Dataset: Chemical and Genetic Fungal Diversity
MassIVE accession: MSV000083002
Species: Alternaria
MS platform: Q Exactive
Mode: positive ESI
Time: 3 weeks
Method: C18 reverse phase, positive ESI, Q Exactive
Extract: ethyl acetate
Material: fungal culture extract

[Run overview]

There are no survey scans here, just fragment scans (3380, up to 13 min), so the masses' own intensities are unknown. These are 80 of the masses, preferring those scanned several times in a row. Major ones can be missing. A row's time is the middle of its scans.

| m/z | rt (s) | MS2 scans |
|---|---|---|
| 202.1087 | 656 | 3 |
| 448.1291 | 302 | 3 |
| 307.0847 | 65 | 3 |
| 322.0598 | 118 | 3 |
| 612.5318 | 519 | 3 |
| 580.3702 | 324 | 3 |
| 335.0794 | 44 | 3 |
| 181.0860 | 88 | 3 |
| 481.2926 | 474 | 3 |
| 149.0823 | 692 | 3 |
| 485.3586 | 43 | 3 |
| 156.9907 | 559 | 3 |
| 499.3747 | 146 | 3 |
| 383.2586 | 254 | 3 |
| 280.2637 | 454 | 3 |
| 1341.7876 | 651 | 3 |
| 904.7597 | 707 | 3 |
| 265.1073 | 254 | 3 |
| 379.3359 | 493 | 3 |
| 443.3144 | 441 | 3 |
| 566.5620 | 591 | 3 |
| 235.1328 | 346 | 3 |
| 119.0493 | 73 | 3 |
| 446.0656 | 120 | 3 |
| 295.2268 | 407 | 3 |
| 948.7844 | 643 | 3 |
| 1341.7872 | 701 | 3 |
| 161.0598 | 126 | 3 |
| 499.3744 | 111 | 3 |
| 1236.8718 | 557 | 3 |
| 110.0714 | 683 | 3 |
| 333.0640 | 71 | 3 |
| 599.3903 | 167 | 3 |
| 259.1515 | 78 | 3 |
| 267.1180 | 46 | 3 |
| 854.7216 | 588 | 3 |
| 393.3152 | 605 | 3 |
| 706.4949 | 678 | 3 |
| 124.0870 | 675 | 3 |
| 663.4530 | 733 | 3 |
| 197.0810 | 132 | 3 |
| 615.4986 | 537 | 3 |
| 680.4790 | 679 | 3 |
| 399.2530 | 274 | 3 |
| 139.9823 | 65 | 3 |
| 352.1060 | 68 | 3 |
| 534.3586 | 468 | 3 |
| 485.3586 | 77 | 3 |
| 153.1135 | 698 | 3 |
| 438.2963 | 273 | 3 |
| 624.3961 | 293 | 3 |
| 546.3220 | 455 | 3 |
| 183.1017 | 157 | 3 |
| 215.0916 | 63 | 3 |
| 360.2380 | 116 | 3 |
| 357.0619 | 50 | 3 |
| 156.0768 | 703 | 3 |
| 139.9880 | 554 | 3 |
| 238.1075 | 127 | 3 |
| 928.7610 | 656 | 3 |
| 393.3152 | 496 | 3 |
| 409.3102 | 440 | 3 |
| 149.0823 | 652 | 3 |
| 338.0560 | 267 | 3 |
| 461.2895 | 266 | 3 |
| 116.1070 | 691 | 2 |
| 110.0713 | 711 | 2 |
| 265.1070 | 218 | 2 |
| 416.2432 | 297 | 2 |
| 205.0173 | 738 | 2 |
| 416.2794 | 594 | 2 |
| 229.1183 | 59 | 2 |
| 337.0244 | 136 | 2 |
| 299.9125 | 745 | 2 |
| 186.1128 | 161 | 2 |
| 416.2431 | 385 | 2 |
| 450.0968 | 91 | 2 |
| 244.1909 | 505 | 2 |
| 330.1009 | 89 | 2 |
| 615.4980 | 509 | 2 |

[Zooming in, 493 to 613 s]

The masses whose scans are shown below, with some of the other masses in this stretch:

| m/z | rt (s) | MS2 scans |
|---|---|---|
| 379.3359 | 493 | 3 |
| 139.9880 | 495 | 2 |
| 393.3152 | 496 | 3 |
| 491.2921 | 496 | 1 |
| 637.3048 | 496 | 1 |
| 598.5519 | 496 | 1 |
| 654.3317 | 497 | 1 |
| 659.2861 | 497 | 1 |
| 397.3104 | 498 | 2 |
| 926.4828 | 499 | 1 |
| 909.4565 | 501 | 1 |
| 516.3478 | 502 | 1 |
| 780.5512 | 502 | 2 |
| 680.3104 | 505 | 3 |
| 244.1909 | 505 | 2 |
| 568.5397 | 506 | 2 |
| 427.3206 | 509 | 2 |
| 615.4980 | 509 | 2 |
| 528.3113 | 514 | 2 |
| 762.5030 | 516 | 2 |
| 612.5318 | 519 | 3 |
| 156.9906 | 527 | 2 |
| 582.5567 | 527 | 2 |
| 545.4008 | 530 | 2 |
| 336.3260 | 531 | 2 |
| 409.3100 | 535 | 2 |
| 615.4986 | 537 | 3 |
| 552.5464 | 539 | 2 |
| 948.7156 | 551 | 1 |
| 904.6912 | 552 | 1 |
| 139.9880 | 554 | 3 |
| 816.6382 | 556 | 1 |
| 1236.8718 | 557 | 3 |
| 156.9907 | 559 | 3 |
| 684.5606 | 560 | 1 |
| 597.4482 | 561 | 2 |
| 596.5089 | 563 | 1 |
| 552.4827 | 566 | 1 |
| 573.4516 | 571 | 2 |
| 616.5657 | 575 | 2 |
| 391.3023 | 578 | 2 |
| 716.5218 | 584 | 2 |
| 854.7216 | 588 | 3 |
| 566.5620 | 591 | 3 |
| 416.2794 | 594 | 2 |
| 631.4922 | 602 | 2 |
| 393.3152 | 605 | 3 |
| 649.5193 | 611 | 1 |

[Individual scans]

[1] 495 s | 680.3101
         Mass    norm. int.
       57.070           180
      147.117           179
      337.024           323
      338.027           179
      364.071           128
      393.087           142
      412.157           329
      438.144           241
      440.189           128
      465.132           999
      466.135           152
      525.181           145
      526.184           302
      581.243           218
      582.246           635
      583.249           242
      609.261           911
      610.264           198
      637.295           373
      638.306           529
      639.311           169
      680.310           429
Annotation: Fragments with one fitting formula: 147.117 C11H15+, 57.070 C4H9+. No formula scored well. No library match.

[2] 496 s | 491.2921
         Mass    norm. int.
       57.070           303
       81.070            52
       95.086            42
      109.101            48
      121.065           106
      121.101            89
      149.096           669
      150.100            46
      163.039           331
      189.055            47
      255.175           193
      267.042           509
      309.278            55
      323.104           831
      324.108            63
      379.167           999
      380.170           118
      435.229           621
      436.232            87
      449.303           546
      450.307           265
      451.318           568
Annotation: Likely formula C28H43O5P ([M+H]+, ion C28H44O5P+). Estimated probability 0.91.
Annotated peaks:
- 57.070 C4H9+
- 81.070 C6H9+
- 95.086 C7H11+
- 109.101 C8H13+
- 121.065 C8H9O+
- 121.101 C9H13+
- 149.096 C10H13O+
- 255.175 C18H23O+
- 267.042 C12H12O5P+
- 309.278 C20H37O2+
- 323.104 C16H20O5P+
- 379.167 C20H28O5P+
- 435.229 C24H36O5P+ (loss of C4H8)

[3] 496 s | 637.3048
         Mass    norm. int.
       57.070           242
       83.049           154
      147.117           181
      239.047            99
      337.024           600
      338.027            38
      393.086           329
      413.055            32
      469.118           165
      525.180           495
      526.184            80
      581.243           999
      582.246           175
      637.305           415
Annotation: Tentative composition C33H51O8P2+. Estimated probability 0.58.
Annotated peaks:
- 57.070 C4H9+
- 83.049 C5H7O+
- 147.117 C11H15+
- 239.047 C11H12O4P+
- 337.024 C11H15O8P2+
- 393.086 C15H23O8P2+
- 469.118 C21H27O8P2+
- 525.180 C25H35O8P2+
- 581.243 C29H43O8P2+ (loss of C4H8)
- 637.305 C33H51O8P2+ precursor
Ranked candidates for C33H50O8P2 [M+H]+:
- 0.47 CC(C)(C)c1ccc(OP2(=O)OCC3(CO2)COP(=O)(Oc2ccc(C(C)(C)C)cc2C(C)(C)C)OC3)c(C(C)(C)C)c1
- 0.53 not listed

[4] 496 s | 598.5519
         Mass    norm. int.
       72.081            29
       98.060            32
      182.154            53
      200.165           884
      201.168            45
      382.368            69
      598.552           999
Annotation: Tentative composition C35H72N3O4+. Estimated probability 0.50.
Annotated peaks:
- 182.154 C11H20NO+
- 200.165 C11H22NO2+
- 382.368 C24H48NO2+
- 598.552 C35H72N3O4+ precursor

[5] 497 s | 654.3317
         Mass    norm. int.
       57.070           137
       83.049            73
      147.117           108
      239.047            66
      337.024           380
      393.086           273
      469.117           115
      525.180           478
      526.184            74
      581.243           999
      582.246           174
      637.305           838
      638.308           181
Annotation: Tentatively CC(C)(C)c1ccc(OP2(=O)OCC3(CO2)COP(=O)(Oc2ccc(C(C)(C)C)cc2C(C)(C)C)OC3)c(C(C)(C)C)c1 (C33H50O8P2, [M+NH4]+). Estimated probability 0.65. Class: Organic phosphoric acids and derivatives.
Annotated peaks:
- 57.070 C4H9+
- 83.049 C5H7O+
- 147.117 C11H15+
- 239.047 C11H12O4P+
- 337.024 C11H15O8P2+
- 393.086 C15H23O8P2+
- 469.117 C21H27O8P2+
- 525.180 C25H35O8P2+
- 581.243 C29H43O8P2+ (loss of C4H11N)
- 637.305 C33H51O8P2+ (loss of NH3)
Ranked candidates for C33H50O8P2 [M+NH4]+:
- 0.65 CC(C)(C)c1ccc(OP2(=O)OCC3(CO2)COP(=O)(Oc2ccc(C(C)(C)C)cc2C(C)(C)C)OC3)c(C(C)(C)C)c1
- 0.35 not listed

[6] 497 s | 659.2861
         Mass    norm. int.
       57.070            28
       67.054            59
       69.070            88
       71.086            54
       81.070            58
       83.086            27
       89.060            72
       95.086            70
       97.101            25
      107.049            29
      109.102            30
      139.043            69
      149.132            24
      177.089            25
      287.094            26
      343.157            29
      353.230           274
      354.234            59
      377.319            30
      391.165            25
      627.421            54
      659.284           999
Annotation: Comes out with scan 5, and the two masses fit one molecule, C33H50O8P2, as [M+NH4]+ there and [M+Na]+ here. Tentatively CC(C)(C)c1ccc(OP2(=O)OCC3(CO2)COP(=O)(Oc2ccc(C(C)(C)C)cc2C(C)(C)C)OC3)c(C(C)(C)C)c1 (C33H50O8P2, [M+Na]+). This ion alone may not settle the call. Estimated probability 0.59.
Annotated peaks:
- 57.070 C4H9+
- 67.054 C5H7+
- 69.070 C5H9+
- 71.086 C5H11+
- 81.070 C6H9+
- 83.086 C6H11+
- 95.086 C7H11+
- 97.101 C7H13+
- 107.049 C7H7O+
- 109.102 C8H13+
- 149.132 C11H17+
- 177.089 C9H14NaO2+
- 287.094 C11H22NaO3P2+
- 343.157 C15H30NaO3P2+
- 353.230 C18H34NaO5+
- 659.284 C33H50NaO8P2+ precursor

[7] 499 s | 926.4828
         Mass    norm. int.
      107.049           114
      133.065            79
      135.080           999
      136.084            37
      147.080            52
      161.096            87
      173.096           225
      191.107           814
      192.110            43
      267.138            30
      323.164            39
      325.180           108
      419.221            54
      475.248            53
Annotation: Tentatively CC(C)(c1ccc(OCC(O)COc2ccc(C(C)(C)c3ccc(OCC4CO4)cc3)cc2)cc1)c1ccc(OCC(O)COc2ccc(C(C)(C)c3ccc(OCC4CO4)cc3)cc2)cc1 (C57H64O10, [M+NH4]+). Estimated probability 0.65. Class: Benzene and substituted derivatives.
Annotated peaks:
- 107.049 C7H7O+
- 133.065 C9H9O+
- 135.080 C9H11O+
- 147.080 C10H11O+
- 161.096 C11H13O+
- 173.096 C12H13O+
- 191.107 C12H15O2+
- 325.180 C21H25O3+
- 419.221 C27H31O4+
- 475.248 C30H35O5+
Ranked candidates for C57H64O10 [M+NH4]+:
- 0.65 CC(C)(c1ccc(OCC(O)COc2ccc(C(C)(C)c3ccc(OCC4CO4)cc3)cc2)cc1)c1ccc(OCC(O)COc2ccc(C(C)(C)c3ccc(OCC4CO4)cc3)cc2)cc1
- 0.35 not listed

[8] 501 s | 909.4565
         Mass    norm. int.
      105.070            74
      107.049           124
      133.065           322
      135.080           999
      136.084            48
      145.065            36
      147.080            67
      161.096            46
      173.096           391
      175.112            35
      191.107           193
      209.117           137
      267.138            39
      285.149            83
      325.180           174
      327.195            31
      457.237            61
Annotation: Comes out with scan 7, and together they fit one molecule, C57H64O10, as [M+NH4]+ there and [M+H]+ here. Tentatively CC(C)(c1ccc(OCC(O)COc2ccc(C(C)(C)c3ccc(OCC4CO4)cc3)cc2)cc1)c1ccc(OCC(O)COc2ccc(C(C)(C)c3ccc(OCC4CO4)cc3)cc2)cc1 (C57H64O10, [M+H]+). Estimated probability 0.56.
Annotated peaks:
- 105.070 C8H9+
- 107.049 C7H7O+
- 133.065 C9H9O+
- 135.080 C9H11O+
- 147.080 C10H11O+
- 161.096 C11H13O+
- 173.096 C12H13O+
- 191.107 C12H15O2+
- 209.117 C12H17O3+
- 285.149 C18H21O3+
- 325.180 C21H25O3+
- 457.237 C30H33O4+
Ranked candidates for C57H64O10 [M+H]+:
- 0.56 CC(C)(c1ccc(OCC(O)COc2ccc(C(C)(C)c3ccc(OCC4CO4)cc3)cc2)cc1)c1ccc(OCC(O)COc2ccc(C(C)(C)c3ccc(OCC4CO4)cc3)cc2)cc1
- 0.44 not listed

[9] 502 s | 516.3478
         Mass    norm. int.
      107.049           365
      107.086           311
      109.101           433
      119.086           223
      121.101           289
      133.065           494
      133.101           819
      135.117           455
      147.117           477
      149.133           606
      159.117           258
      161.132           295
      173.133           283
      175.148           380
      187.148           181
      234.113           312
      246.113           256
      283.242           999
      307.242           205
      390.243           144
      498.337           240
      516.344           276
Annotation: Losses from the precursor: H2O to 498.337. Formula candidates: C34H46NO3+ 0.87. If C34H46NO3+: assigned product ions: 498.337 C34H44NO2+, 390.243 C26H32NO2+, 307.242 C23H31+, 283.242 C21H31+, 246.113 C14H16NO3+, 234.113 C13H16NO3+, 187.148 C14H19+, 175.148 C13H19+, 173.133 C13H17+, 161.132 C12H17+, 159.117 C12H15+, 149.133 C11H17+, 147.117 C11H15+, 135.117 C10H15+, 133.101 C10H13+, 133.065 C9H9O+, 121.101 C9H13+, 119.086 C9H11+, 109.101 C8H13+, 107.086 C8H11+, 107.049 C7H7O+. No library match. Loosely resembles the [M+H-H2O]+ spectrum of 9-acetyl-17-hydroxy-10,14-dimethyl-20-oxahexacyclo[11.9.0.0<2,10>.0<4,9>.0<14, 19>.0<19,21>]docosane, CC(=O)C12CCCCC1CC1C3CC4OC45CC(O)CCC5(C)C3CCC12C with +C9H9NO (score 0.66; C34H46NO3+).

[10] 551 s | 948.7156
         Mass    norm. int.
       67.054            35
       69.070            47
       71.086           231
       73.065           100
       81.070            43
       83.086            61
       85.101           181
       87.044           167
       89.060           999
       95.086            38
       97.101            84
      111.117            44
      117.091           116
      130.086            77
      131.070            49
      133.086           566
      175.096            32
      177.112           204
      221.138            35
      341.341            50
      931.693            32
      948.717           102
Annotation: Likely formula C48H98O16 ([M+NH4]+, ion C48H102NO16+). Estimated probability 0.87.
Annotated peaks:
- 69.070 C5H9+
- 71.086 C5H11+
- 73.065 C4H9O+
- 81.070 C6H9+
- 83.086 C6H11+
- 85.101 C6H13+
- 87.044 C4H7O2+
- 89.060 C4H9O2+
- 97.101 C7H13+
- 111.117 C8H15+
- 117.091 C6H13O2+
- 131.070 C6H11O3+
- 133.086 C6H13O3+
- 177.112 C8H17O4+
- 341.341 C22H45O2+
- 948.717 C48H102NO16+ precursor
Ranked candidates for C48H98O16 [M+NH4]+:
- 0.48 CCCCCCCCCCCCCCCCCCOCCOCCOCCOCCOCCOCCOCCOCCOCCOCCOCCOCCOCCOCCOCCO
- 0.52 not listed

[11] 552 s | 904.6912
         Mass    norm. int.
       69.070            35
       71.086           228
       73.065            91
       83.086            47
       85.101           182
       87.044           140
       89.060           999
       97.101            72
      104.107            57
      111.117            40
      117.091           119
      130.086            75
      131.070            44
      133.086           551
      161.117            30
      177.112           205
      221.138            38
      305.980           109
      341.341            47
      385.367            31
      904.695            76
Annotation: Likely formula C46H94O15 ([M+NH4]+, ion C46H98NO15+). Estimated probability 0.93. Class: Organooxygen compounds.
Annotated peaks:
- 71.086 C5H11+
- 73.065 C4H9O+
- 83.086 C6H11+
- 85.101 C6H13+
- 87.044 C4H7O2+
- 89.060 C4H9O2+
- 97.101 C7H13+
- 111.117 C8H15+
- 117.091 C6H13O2+
- 131.070 C6H11O3+
- 133.086 C6H13O3+
- 177.112 C8H17O4+
- 341.341 C22H45O2+
- 904.695 C46H98NO15+ precursor
Ranked candidates for C46H94O15 [M+NH4]+:
- 0.49 CCCCCCCCCCCCCCCCCCOCCOCCOCCOCCOCCOCCOCCOCCOCCOCCOCCOCCOCCOCCO
- 0.51 not listed

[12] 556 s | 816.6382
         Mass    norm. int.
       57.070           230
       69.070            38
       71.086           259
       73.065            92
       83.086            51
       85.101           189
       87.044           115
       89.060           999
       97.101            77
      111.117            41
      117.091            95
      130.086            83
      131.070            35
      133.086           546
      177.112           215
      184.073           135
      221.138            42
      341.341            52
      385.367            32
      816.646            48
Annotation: Likely formula C42H86O13 ([M+NH4]+, ion C42H90NO13+). Estimated probability 0.96. Class: Organooxygen compounds.
Annotated peaks:
- 57.070 C4H9+
- 71.086 C5H11+
- 73.065 C4H9O+
- 83.086 C6H11+
- 85.101 C6H13+
- 87.044 C4H7O2+
- 89.060 C4H9O2+
- 97.101 C7H13+
- 111.117 C8H15+
- 117.091 C6H13O2+
- 133.086 C6H13O3+
- 177.112 C8H17O4+
- 221.138 C10H21O5+
- 341.341 C22H45O2+
- 816.646 C42H90NO13+ precursor
Ranked candidates for C42H86O13 [M+NH4]+:
- 0.49 CCCCCCCCCCCCCCCCCCOCCOCCOCCOCCOCCOCCOCCOCCOCCOCCOCCOCCO
- 0.51 not listed

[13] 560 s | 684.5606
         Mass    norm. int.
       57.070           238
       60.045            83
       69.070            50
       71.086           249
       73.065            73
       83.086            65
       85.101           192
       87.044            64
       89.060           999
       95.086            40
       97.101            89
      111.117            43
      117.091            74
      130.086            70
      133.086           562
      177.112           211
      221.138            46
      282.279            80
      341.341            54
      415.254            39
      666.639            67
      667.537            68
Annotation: The ion is C36H78NO10+. Estimated probability 0.99. Class: Organooxygen compounds.
Annotated peaks:
- 57.070 C4H9+
- 69.070 C5H9+
- 71.086 C5H11+
- 73.065 C4H9O+
- 83.086 C6H11+
- 85.101 C6H13+
- 87.044 C4H7O2+
- 97.101 C7H13+
- 111.117 C8H15+
- 117.091 C6H13O2+
- 282.279 C18H36NO+
- 341.341 C22H45O2+
- 667.537 C36H75O10+ (loss of NH3)

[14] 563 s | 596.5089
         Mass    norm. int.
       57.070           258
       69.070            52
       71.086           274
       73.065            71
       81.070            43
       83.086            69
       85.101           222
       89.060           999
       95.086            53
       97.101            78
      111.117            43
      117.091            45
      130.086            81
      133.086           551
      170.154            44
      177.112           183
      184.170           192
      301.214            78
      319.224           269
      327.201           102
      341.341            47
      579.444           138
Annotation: Likely formula C32H66O8 ([M+NH4]+, ion C32H70NO8+). Estimated probability 0.96. Class: Organooxygen compounds.
Annotated peaks:
- 57.070 C4H9+
- 69.070 C5H9+
- 71.086 C5H11+
- 73.065 C4H9O+
- 81.070 C6H9+
- 83.086 C6H11+
- 85.101 C6H13+
- 95.086 C7H11+
- 97.101 C7H13+
- 111.117 C8H15+
- 117.091 C6H13O2+
- 170.154 C10H20NO+
- 184.170 C11H22NO+
- 327.201 C14H31O8+
Ranked candidates for C32H66O8 [M+NH4]+:
- 0.51 CCCCCCCCCCCCCCCCCCOCCOCCOCCOCCOCCOCCOCCO
- 0.49 not listed

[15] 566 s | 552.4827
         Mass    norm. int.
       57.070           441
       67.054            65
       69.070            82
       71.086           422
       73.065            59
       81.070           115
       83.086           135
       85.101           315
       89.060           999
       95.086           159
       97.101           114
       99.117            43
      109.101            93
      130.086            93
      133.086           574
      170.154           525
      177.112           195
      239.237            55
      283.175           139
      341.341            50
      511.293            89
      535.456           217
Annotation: The ion is C30H66NO7+. Estimated probability 0.99. Class: Organooxygen compounds.
Annotated peaks:
- 57.070 C4H9+
- 67.054 C5H7+
- 69.070 C5H9+
- 71.086 C5H11+
- 73.065 C4H9O+
- 81.070 C6H9+
- 83.086 C6H11+
- 85.101 C6H13+
- 95.086 C7H11+
- 97.101 C7H13+
- 99.117 C7H15+
- 109.101 C8H13+
- 170.154 C10H20NO+
- 239.237 C16H31O+
- 283.175 C12H27O7+
- 535.456 C30H63O7+ (loss of NH3)

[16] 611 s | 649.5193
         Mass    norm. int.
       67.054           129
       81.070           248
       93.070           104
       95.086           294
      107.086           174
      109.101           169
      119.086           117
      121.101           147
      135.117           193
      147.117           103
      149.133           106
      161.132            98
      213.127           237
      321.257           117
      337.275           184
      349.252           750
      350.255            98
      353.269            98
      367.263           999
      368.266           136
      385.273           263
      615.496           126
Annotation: Tentative composition C43H69O4+. Estimated probability 0.80.
Annotated peaks:
- 67.054 C5H7+
- 81.070 C6H9+
- 93.070 C7H9+
- 95.086 C7H11+
- 107.086 C8H11+
- 109.101 C8H13+
- 119.086 C9H11+
- 121.101 C9H13+
- 135.117 C10H15+
- 147.117 C11H15+
- 149.133 C11H17+
- 161.132 C12H17+
- 213.127 C15H17O+
- 321.257 C24H33+
- 337.275 C21H37O3+
- 349.252 C25H33O+
- 353.269 C21H37O4+
- 367.263 C25H35O2+
- 385.273 C25H37O3+

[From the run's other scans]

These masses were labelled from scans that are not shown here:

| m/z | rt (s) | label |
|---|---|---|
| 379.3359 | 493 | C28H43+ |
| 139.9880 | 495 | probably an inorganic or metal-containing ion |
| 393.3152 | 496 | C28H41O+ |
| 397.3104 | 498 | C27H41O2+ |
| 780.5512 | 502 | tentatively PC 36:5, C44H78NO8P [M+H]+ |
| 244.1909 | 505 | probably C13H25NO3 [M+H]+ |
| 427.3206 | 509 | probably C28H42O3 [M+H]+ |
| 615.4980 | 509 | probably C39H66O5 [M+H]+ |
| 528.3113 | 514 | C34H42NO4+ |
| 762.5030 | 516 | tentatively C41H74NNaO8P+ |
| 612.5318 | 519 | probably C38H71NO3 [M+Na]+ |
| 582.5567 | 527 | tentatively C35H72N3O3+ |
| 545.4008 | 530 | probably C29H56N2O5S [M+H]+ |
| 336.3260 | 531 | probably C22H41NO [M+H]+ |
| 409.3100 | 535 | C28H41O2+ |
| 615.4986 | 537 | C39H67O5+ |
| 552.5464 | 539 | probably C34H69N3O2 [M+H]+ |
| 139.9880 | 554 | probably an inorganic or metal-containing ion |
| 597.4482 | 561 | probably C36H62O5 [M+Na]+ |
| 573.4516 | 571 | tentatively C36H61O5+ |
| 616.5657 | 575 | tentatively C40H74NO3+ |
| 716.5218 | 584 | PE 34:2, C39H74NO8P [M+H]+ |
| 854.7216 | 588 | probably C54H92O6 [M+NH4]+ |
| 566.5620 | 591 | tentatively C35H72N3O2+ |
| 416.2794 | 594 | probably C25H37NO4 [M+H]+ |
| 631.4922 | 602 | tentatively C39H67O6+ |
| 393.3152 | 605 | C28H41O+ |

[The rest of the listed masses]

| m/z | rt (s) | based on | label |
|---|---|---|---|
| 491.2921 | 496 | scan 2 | probably C28H43O5P [M+H]+ |
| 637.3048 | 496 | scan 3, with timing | probably [M+H]+ of the molecule that gives 654.3317 (C33H50O8P2), usually a lab contaminant |
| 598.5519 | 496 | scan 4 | tentatively C35H72N3O4+ |
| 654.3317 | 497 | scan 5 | tentatively CC(C)(C)c1ccc(OP2(=O)OCC3(CO2)COP(=O)(Oc2ccc(C(C)(C)C)cc2C(C)(C)C)OC3)c(C(C)(C)C)c1, C33H50O8P2 [M+NH4]+, usually a lab contaminant |
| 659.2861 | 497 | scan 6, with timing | probably [M+Na]+ of the molecule that gives 654.3317 (C33H50O8P2), usually a lab contaminant |
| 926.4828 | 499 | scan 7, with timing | probably [M+NH4]+ of the molecule that gives 909.4565 (C57H64O10), usually a lab contaminant |
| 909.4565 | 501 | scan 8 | tentatively CC(C)(c1ccc(OCC(O)COc2ccc(C(C)(C)c3ccc(OCC4CO4)cc3)cc2)cc1)c1ccc(OCC(O)COc2ccc(C(C)(C)c3ccc(OCC4CO4)cc3)cc2)cc1, C57H64O10 [M+H]+, usually a lab contaminant |
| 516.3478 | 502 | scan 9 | unknown |
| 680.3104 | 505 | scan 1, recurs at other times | unknown (perhaps background, or a peak's tail) |
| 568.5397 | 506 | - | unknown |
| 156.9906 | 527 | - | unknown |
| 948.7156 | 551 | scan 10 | probably C48H98O16 [M+NH4]+, in a PEG-type series, so probably a contaminant |
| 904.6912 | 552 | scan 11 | probably C46H94O15 [M+NH4]+, in a PEG-type series, so probably a contaminant |
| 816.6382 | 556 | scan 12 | probably C42H86O13 [M+NH4]+, in a PEG-type series, so probably a contaminant |
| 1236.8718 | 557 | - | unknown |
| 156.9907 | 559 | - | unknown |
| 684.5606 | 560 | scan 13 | C36H78NO10+, in a PEG-type series, so probably a contaminant |
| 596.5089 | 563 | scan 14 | probably C32H66O8 [M+NH4]+, in a PEG-type series, so probably a contaminant |
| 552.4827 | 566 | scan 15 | C30H66NO7+, in a PEG-type series, so probably a contaminant |
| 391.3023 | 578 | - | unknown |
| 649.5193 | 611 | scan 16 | tentatively C43H69O4+ |

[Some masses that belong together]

- At 497 s, 3 masses probably come from one molecule, tentatively CC(C)(C)c1ccc(OP2(=O)OCC3(CO2)COP(=O)(Oc2ccc(C(C)(C)C)cc2C(C)(C)C)OC3)c(C(C)(C)C)c1 (C33H50O8P2), usually a lab contaminant: 654.3317 [M+NH4]+, 637.3048 [M+H]+ and 659.2861 [M+Na]+.
- At 501 s, 2 masses probably come from one molecule, tentatively CC(C)(c1ccc(OCC(O)COc2ccc(C(C)(C)c3ccc(OCC4CO4)cc3)cc2)cc1)c1ccc(OCC(O)COc2ccc(C(C)(C)c3ccc(OCC4CO4)cc3)cc2)cc1 (C57H64O10), usually a lab contaminant: 909.4565 [M+H]+ and 926.4828 [M+NH4]+.